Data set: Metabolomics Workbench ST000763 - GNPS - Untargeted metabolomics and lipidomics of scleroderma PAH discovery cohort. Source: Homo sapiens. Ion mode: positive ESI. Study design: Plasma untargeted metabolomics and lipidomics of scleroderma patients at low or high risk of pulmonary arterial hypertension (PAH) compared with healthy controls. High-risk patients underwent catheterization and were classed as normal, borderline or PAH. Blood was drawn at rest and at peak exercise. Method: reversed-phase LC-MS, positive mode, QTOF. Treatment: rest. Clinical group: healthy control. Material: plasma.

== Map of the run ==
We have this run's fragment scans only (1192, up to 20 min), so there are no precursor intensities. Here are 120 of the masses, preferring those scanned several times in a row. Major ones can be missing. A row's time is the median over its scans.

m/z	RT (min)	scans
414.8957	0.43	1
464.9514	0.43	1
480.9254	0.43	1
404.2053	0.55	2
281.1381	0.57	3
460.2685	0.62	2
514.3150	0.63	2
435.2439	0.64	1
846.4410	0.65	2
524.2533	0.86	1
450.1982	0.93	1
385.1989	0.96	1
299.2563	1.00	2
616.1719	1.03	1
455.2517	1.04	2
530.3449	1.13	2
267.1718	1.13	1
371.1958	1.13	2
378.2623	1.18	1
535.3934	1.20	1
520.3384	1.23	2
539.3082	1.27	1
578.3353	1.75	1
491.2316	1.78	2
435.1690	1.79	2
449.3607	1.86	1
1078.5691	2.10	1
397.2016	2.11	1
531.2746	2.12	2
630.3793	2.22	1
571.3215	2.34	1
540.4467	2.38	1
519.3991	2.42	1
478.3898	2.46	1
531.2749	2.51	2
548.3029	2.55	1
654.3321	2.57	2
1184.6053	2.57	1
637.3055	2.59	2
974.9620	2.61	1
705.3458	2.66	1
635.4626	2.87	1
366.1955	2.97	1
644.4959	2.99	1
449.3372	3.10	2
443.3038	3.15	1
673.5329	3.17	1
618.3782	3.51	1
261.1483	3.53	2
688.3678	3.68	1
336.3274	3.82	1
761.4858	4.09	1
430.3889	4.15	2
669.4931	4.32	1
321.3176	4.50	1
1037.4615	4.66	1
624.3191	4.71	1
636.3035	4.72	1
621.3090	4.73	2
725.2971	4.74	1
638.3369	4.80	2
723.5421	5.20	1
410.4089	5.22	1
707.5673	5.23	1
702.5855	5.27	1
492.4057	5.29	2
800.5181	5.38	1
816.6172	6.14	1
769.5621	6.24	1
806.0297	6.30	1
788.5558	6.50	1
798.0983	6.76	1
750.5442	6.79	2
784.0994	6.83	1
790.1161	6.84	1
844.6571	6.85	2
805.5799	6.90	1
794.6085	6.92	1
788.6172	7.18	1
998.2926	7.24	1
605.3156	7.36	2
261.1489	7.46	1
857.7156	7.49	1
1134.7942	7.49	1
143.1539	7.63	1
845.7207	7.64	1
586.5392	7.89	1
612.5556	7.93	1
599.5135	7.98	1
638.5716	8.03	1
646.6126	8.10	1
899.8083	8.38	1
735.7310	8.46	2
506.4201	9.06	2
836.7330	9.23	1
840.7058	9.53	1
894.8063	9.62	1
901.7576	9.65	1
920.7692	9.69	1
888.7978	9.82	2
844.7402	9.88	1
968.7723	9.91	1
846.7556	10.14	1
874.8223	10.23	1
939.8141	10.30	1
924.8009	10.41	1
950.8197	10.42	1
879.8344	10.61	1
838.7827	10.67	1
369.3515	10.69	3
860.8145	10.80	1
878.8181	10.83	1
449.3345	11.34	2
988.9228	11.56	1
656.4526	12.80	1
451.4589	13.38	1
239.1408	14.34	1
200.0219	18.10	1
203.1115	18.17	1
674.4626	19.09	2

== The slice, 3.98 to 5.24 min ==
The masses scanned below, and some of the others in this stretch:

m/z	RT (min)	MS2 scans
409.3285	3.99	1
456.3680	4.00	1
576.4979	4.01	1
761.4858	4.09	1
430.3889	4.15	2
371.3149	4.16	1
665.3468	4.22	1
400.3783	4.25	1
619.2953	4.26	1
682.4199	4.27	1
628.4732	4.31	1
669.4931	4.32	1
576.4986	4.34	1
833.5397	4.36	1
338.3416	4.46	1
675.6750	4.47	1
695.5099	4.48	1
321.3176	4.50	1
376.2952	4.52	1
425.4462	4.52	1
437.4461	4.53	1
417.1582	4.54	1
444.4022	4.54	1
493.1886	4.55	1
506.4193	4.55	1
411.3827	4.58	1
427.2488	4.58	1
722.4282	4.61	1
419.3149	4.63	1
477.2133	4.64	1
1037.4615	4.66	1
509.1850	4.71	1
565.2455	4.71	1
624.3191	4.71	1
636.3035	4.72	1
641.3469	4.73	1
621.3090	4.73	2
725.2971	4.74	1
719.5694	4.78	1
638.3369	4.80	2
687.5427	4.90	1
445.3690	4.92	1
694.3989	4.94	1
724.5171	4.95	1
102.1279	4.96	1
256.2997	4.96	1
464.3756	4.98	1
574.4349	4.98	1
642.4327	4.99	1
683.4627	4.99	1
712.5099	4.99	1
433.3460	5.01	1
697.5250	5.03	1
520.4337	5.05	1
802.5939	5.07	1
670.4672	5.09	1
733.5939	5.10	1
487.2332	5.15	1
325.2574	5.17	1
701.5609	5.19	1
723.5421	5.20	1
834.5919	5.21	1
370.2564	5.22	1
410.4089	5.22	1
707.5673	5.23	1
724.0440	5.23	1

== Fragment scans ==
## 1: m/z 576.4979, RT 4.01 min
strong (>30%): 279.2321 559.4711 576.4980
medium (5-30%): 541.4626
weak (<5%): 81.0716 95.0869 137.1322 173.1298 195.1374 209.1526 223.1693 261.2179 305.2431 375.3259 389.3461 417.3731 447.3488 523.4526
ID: C36H66NO4+; most likely C36H62O4 as [M+NH4]+. No structure assigned. Estimated probability 0.98. Class: Fatty Acyls.
Annotated peaks: m/z 576.4980 C36H66NO4+ precursor | m/z 559.4711 C36H63O4+ loss of NH3 | m/z 541.4626 C36H61O3+ loss of H2O + NH3 | m/z 523.4526 C36H59O2+ loss of 2 H2O + NH3 | m/z 279.2321 C18H31O2+

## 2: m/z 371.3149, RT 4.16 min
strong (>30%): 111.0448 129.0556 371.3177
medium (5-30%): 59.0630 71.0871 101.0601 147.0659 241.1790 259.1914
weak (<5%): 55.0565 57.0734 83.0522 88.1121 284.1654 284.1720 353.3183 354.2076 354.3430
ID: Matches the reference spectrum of Di(2-ethylhexyl) adipate. Formula C22H42O4, ion [M+H]+, structure CCCCC(CC)COC(=O)CCCCC(=O)OCC(CC)CCCC. (Fatty Acyls).
Annotated peaks: m/z 371.3177 C22H43O4+ precursor | m/z 259.1914 C14H27O4+ | m/z 241.1790 C14H25O3+ | m/z 147.0659 C6H11O4+ | m/z 129.0556 C6H9O3+ | m/z 111.0448 C6H7O2+ | m/z 101.0601 C5H9O2+

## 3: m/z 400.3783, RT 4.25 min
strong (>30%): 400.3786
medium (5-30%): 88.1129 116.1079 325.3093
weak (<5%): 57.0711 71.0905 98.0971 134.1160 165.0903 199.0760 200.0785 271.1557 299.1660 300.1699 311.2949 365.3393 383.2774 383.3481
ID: C24H50NO3+; most likely C24H49NO3 as [M+H]+. No structure assigned. Estimated probability 0.95. Class: Fatty Acyls.
Chance of each structure for C24H49NO3 [M+H]+: N,N-bis(3-hydroxypropyl)octadecanamide, CCCCCCCCCCCCCCCCCC(=O)N(CCCO)CCCO, p=10% | N,N-bis(2-hydroxypropyl)octadecanamide, CCCCCCCCCCCCCCCCCC(=O)N(CC(C)O)CC(C)O, p=4% | none of these, p=86%
Annotated peaks: m/z 400.3786 C24H50NO3+ precursor | m/z 325.3093 C21H41O2+ loss of C3H9NO | m/z 311.2949 C20H39O2+ loss of C4H11NO | m/z 116.1079 C6H14NO+ | m/z 98.0971 C6H12N+ | m/z 88.1129 C5H14N+ | m/z 57.0711 C4H9+

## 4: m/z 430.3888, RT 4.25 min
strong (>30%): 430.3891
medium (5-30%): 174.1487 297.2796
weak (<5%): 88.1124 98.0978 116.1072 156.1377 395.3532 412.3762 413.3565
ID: C25H52NO4+; most likely C25H51NO4 as [M+H]+. No structure assigned. Estimated probability 0.98. Class: Fatty Acyls.
Chance of each structure for C25H51NO4 [M+H]+: CCCCCCCCCCCCCCCC(=O)OC(C)CN(CC(C)O)CC(C)O (in silico), p=17% | none of these, p=83%
Annotated peaks: m/z 430.3891 C25H52NO4+ precursor | m/z 395.3532 C25H47O3+ loss of H2O + NH3 | m/z 297.2796 C19H37O2+ | m/z 174.1487 C9H20NO2+ | m/z 156.1377 C9H18NO+ | m/z 116.1072 C6H14NO+ | m/z 88.1124 C5H14N+

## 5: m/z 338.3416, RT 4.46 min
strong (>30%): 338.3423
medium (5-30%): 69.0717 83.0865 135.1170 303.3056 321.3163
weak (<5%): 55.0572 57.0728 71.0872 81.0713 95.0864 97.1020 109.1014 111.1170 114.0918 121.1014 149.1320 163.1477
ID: Ion formula C22H44NO+; adduct and structure open. Estimated probability 1.00. Class: Fatty Acyls.
Annotated peaks: m/z 338.3423 C22H44NO+ precursor | m/z 321.3163 C22H41O+ loss of NH3 | m/z 303.3056 C22H39+ loss of H2O + NH3 | m/z 163.1477 C12H19+ | m/z 149.1320 C11H17+ | m/z 135.1170 C10H15+ | m/z 121.1014 C9H13+ | m/z 114.0918 C6H12NO+ | m/z 111.1170 C8H15+ | m/z 109.1014 C8H13+ | m/z 97.1020 C7H13+ | m/z 95.0864 C7H11+ | m/z 83.0865 C6H11+

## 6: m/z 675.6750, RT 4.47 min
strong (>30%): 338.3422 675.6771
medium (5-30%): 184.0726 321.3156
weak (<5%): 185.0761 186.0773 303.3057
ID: Ion formula C44H87N2O2+; adduct and structure open. Estimated probability 0.98. Class: Fatty Acyls.
Annotated peaks: m/z 675.6771 C44H87N2O2+ precursor | m/z 338.3422 C22H44NO+ | m/z 321.3156 C22H41O+ | m/z 303.3057 C22H39+

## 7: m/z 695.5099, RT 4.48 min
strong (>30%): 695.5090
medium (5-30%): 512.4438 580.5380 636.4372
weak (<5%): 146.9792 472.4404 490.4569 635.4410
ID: [M+Na]+ of SM 32:2;O2, C37H73N2O6P. Estimated probability 0.96.
Annotated peaks: m/z 695.5090 C37H73N2NaO6P+ precursor | m/z 636.4372 C34H64NNaO6P+ loss of C3H9N | m/z 512.4438 C32H59NNaO2+

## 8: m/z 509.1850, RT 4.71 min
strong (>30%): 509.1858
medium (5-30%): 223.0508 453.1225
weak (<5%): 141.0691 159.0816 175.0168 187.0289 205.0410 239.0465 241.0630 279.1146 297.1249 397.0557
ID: Reads as metal adduct ion. Estimated probability 0.66.

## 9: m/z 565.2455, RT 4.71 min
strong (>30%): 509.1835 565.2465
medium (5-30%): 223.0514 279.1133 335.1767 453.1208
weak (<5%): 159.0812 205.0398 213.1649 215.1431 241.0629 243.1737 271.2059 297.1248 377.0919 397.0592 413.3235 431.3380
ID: Best ion formula, uncertain: C29H43O7P2+. Estimated probability 0.58.
Annotated peaks: m/z 565.2465 C29H43O7P2+ precursor | m/z 509.1835 C25H35O7P2+ loss of C4H8 | m/z 453.1208 C21H27O7P2+ | m/z 397.0592 C17H19O7P2+ | m/z 279.1133 C8H25O6P2+ | m/z 271.2059 C19H27O+

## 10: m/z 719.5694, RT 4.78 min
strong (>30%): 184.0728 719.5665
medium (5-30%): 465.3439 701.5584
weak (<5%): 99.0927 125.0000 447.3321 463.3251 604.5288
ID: C39H80N2O7P+; most likely C39H79N2O7P as [M+H]+. No structure assigned. Estimated probability 0.92.
Annotated peaks: m/z 719.5665 C39H80N2O7P+ precursor | m/z 701.5584 C39H78N2O6P+ loss of H2O | m/z 465.3439 C23H50N2O5P+ | m/z 184.0728 C5H15NO4P+

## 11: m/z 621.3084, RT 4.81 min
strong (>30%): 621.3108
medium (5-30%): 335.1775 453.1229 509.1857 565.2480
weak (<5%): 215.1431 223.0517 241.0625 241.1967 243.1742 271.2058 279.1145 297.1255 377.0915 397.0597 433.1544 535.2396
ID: C33H51O7P2+; most likely C33H50O7P2 as [M+H]+. No structure assigned. Estimated probability 0.93. Class: Benzene and substituted derivatives.
Annotated peaks: m/z 621.3108 C33H51O7P2+ precursor | m/z 565.2480 C29H43O7P2+ loss of C4H8 | m/z 509.1857 C25H35O7P2+ | m/z 453.1229 C21H27O7P2+ | m/z 433.1544 C19H31O7P2+ | m/z 397.0597 C17H19O7P2+ | m/z 271.2058 C19H27O+ | m/z 223.0517 C11H12O3P+ | m/z 215.1431 C15H19O+

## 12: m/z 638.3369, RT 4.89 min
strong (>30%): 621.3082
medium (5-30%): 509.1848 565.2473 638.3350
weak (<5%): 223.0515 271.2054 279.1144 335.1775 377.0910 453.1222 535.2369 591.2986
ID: Comes out with scan 11, and together they fit one molecule, C33H50O7P2, as [M+H]+ there and [M+NH4]+ here. So this ion is probably C33H54NO7P2+.
Chance of each structure for C33H50O7P2 [M+NH4]+: CC(C)(C)c1ccc(OP2OCC3(CO2)COP(=O)(Oc2ccc(C(C)(C)C)cc2C(C)(C)C)OC3)c(C(C)(C)C)c1, p=39% | none of these, p=61%
Annotated peaks: m/z 638.3350 C33H54NO7P2+ precursor | m/z 621.3082 C33H51O7P2+ loss of NH3 | m/z 565.2473 C29H43O7P2+ loss of C4H11N | m/z 509.1848 C25H35O7P2+ | m/z 453.1222 C21H27O7P2+

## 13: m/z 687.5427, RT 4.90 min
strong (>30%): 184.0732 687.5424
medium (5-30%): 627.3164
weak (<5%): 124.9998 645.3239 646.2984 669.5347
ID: Fragments are those of a sphingomyelin. Mass fits SM 33:2;O2, C38H75N2O6P, as [M+H]+.
Annotated peaks: m/z 687.5424 C38H76N2O6P+ precursor | m/z 184.0732 C5H15NO4P+

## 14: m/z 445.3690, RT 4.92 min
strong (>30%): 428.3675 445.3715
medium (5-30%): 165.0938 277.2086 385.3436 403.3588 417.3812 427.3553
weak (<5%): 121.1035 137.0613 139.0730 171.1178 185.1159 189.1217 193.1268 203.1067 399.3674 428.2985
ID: Best ion formula, uncertain: C29H49O3+. This scan alone may not settle the call. Estimated probability 0.80.
Chance of each structure for C29H48O3 [M+H]+: CC(C)CCCC(C)C1CCC2(C)C3C(=O)CC4C(C)C(O)CCC4(C)C34OC4CC12C, p=9% | CCC1(O)CCC2C(=CCC3C2C(=O)CC2(C)C(C(C)CCC(O)C(C)(C)C)CCC32)C1, p=3% | CC(C)=CCCC(C)CCCC(C)CCCC(C)(O)CCC1=C(C)C(=O)C(C)=C(C)C1=O, p=3% | none of these, p=85%
Annotated peaks: m/z 445.3715 C29H49O3+ precursor | m/z 428.3675 C29H48O2+• | m/z 427.3553 C29H47O2+ loss of H2O | m/z 403.3588 C27H47O2+ loss of C2H2O | m/z 203.1067 C13H15O2+ | m/z 171.1178 C13H15+

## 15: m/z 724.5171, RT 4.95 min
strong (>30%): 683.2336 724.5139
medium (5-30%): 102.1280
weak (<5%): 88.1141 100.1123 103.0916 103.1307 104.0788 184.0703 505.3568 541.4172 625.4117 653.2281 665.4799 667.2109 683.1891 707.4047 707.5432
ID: Fragments with one fitting formula: 102.1280 C6H16N+, 100.1123 C6H14N+. Formula: undetermined. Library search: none.

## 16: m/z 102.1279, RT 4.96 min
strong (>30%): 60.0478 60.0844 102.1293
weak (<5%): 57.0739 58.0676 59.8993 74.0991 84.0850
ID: Best ion formula, uncertain: C6H16N+.

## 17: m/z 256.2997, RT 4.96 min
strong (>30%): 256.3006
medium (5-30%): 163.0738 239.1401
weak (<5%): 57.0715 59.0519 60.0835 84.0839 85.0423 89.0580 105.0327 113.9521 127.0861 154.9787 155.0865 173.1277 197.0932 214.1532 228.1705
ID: Best ion formula, uncertain: C17H38N+. The call may need more than this one scan.

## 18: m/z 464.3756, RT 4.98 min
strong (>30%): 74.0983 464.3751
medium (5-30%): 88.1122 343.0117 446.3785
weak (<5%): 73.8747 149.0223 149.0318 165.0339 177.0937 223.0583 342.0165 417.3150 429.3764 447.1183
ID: Best ion formula, uncertain: C28H50NO4+. This scan alone may not settle the call.

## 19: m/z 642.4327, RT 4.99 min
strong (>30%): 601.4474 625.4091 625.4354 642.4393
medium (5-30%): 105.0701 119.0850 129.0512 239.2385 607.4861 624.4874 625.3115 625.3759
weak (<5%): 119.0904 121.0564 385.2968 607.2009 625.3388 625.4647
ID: Neutral losses: NH3 to 625.4091. Fragments with one fitting formula: 105.0701 C8H9+. Formula: undetermined. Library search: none.

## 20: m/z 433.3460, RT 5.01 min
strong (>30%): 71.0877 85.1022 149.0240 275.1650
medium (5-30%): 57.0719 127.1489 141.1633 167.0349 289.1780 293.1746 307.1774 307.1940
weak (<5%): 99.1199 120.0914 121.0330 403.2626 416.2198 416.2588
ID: Fragments with one fitting formula: 141.1633 C10H21+, 127.1489 C9H19+, 85.1022 C6H13+. Formula: undetermined. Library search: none.

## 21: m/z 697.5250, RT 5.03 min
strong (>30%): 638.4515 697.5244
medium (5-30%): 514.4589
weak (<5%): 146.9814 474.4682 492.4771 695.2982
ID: [M+Na]+ of SM 32:1;O2, C37H75N2O6P. Estimated probability 0.96.
Annotated peaks: m/z 697.5244 C37H75N2NaO6P+ precursor | m/z 638.4515 C34H66NNaO6P+ loss of C3H9N | m/z 514.4589 C32H61NNaO2+

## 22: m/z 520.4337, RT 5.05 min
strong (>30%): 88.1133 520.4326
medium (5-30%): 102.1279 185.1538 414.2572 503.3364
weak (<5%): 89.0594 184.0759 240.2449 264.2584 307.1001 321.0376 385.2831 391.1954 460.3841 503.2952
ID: Fragments with one fitting formula: 102.1279 C6H16N+, 88.1133 C5H14N+. Tentative formulas, best first: C32H58NO4+ 0.29. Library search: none.

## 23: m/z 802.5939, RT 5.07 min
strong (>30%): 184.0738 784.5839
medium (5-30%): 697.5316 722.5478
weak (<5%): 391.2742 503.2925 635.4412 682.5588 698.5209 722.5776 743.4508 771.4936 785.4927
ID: C44H85NO9P+; most likely C44H84NO9P as [M+H]+. No structure assigned. Estimated probability 0.77. Class: Glycerophospholipids.
Annotated peaks: m/z 784.5839 C44H83NO8P+ loss of H2O | m/z 722.5478 C42H77NO6P+ | m/z 184.0738 C5H15NO4P+

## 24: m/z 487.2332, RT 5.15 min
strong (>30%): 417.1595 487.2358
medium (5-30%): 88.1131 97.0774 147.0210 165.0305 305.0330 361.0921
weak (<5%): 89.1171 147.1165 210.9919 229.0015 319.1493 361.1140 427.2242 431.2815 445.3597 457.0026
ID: Fragments with one fitting formula: 97.0774 C5H9N2+, 88.1131 C5H14N+. Formula: undetermined. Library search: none.

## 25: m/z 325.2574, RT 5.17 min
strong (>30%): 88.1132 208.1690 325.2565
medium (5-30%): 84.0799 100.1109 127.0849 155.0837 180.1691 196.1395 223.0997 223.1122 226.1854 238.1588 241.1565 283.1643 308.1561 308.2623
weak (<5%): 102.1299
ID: Fragments with one fitting formula: 88.1132 C5H14N+, 84.0799 C5H10N+. Formula: undetermined. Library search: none.

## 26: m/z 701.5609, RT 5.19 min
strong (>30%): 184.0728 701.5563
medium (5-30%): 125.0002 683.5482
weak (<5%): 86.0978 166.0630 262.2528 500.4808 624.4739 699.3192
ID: Fragments are those of a sphingomyelin. Mass fits SM 34:2;O2, C39H77N2O6P, as [M+H]+.
Annotated peaks: m/z 701.5563 C39H78N2O6P+ precursor | m/z 683.5482 C39H76N2O5P+ loss of H2O | m/z 184.0728 C5H15NO4P+ | m/z 125.0002 C2H6O4P+

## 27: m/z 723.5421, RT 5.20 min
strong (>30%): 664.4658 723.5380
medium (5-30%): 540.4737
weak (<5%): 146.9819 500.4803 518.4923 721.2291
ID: Appears at about the same time as scan 26, and together they fit one molecule, C39H77N2O6P, as [M+H]+ there and [M+Na]+ here. Tentatively the lipid SM 34:2;O2 (C39H77N2O6P, [M+Na]+). Estimated probability 0.55.
Annotated peaks: m/z 723.5380 C39H77N2NaO6P+ precursor | m/z 664.4658 C36H68NNaO6P+ loss of C3H9N

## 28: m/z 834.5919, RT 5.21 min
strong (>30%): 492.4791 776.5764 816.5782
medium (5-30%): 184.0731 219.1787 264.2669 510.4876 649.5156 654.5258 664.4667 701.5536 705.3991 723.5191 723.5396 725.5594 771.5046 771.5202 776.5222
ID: Ion formula C44H84NO13+; adduct and structure open. Estimated probability 0.99. Class: Sphingolipids.
Annotated peaks: m/z 776.5222 C40H74NO13+ loss of C4H10 | m/z 725.5594 C42H77O9+ | m/z 723.5396 C42H75O9+ | m/z 701.5536 C40H77O9+ | m/z 664.4667 C34H66NO11+ | m/z 510.4876 C32H64NO3+ | m/z 492.4791 C32H62NO2+

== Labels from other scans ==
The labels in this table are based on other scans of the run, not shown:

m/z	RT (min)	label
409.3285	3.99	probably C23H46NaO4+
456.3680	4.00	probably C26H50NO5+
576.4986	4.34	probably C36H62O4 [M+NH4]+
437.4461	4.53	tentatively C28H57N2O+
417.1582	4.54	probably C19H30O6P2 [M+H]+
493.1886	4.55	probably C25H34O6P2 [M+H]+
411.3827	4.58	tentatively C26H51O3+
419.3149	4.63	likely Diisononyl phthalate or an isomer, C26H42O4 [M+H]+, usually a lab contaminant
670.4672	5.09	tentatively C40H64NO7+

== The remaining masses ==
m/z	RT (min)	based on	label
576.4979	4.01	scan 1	probably C36H62O4 [M+NH4]+
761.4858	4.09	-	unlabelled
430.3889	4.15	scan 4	probably C25H51NO4 [M+H]+
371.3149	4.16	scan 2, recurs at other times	putatively Di(2-ethylhexyl) adipate, C22H42O4 [M+H]+, usually a lab contaminant (perhaps background, or a peak's tail)
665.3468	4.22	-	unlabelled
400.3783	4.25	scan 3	probably C24H49NO3 [M+H]+
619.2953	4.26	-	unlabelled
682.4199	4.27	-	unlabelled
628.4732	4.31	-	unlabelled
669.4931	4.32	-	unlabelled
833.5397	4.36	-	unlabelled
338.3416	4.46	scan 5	C22H44NO+
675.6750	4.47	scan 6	C44H87N2O2+
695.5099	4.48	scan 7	SM 32:2;O2, C37H73N2O6P [M+Na]+
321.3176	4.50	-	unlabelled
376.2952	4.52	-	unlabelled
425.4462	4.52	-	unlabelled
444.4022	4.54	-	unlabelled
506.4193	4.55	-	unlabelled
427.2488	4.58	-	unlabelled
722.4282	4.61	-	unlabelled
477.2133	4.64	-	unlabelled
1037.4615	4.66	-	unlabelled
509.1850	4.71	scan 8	probably a metal adduct ion
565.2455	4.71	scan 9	tentatively C29H43O7P2+
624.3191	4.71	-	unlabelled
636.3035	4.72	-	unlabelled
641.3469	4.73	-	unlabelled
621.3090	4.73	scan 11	probably C33H50O7P2 [M+H]+
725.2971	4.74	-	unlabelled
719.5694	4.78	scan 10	probably C39H79N2O7P [M+H]+
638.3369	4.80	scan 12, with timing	probably [M+NH4]+ of the molecule that gives 621.3090 (C33H50O7P2)
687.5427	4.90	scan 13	SM 33:2;O2, C38H75N2O6P [M+H]+
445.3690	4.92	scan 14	tentatively C29H49O3+
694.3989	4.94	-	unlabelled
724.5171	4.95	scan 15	unlabelled
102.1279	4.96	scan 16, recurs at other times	tentatively C6H16N+ (perhaps background, or a peak's tail)
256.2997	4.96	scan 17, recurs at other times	tentatively C17H38N+ (perhaps background, or a peak's tail)
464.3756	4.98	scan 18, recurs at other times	tentatively C28H50NO4+ (perhaps background, or a peak's tail)
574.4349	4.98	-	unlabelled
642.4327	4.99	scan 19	unlabelled
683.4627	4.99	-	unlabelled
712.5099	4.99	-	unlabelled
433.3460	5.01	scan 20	unlabelled
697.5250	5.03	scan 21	SM 32:1;O2, C37H75N2O6P [M+Na]+
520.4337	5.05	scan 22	unlabelled
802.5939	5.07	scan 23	probably C44H84NO9P [M+H]+
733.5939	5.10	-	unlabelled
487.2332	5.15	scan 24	unlabelled
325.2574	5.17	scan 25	unlabelled
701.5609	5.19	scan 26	SM 34:2;O2, C39H77N2O6P [M+H]+
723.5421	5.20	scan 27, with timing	probably [M+Na]+ of the molecule that gives 701.5609 (SM 34:2;O2)
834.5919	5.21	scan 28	C44H84NO13+
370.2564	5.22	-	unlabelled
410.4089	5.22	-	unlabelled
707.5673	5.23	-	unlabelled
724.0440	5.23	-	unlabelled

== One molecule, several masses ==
- At 4.73 min, 2 masses probably come from one molecule, C33H50O7P2: 621.3090 [M+H]+ and 638.3369 [M+NH4]+.
- At 5.19 min, 2 masses probably come from one molecule, SM 34:2;O2 (C39H77N2O6P): 701.5609 [M+H]+ and 723.5421 [M+Na]+.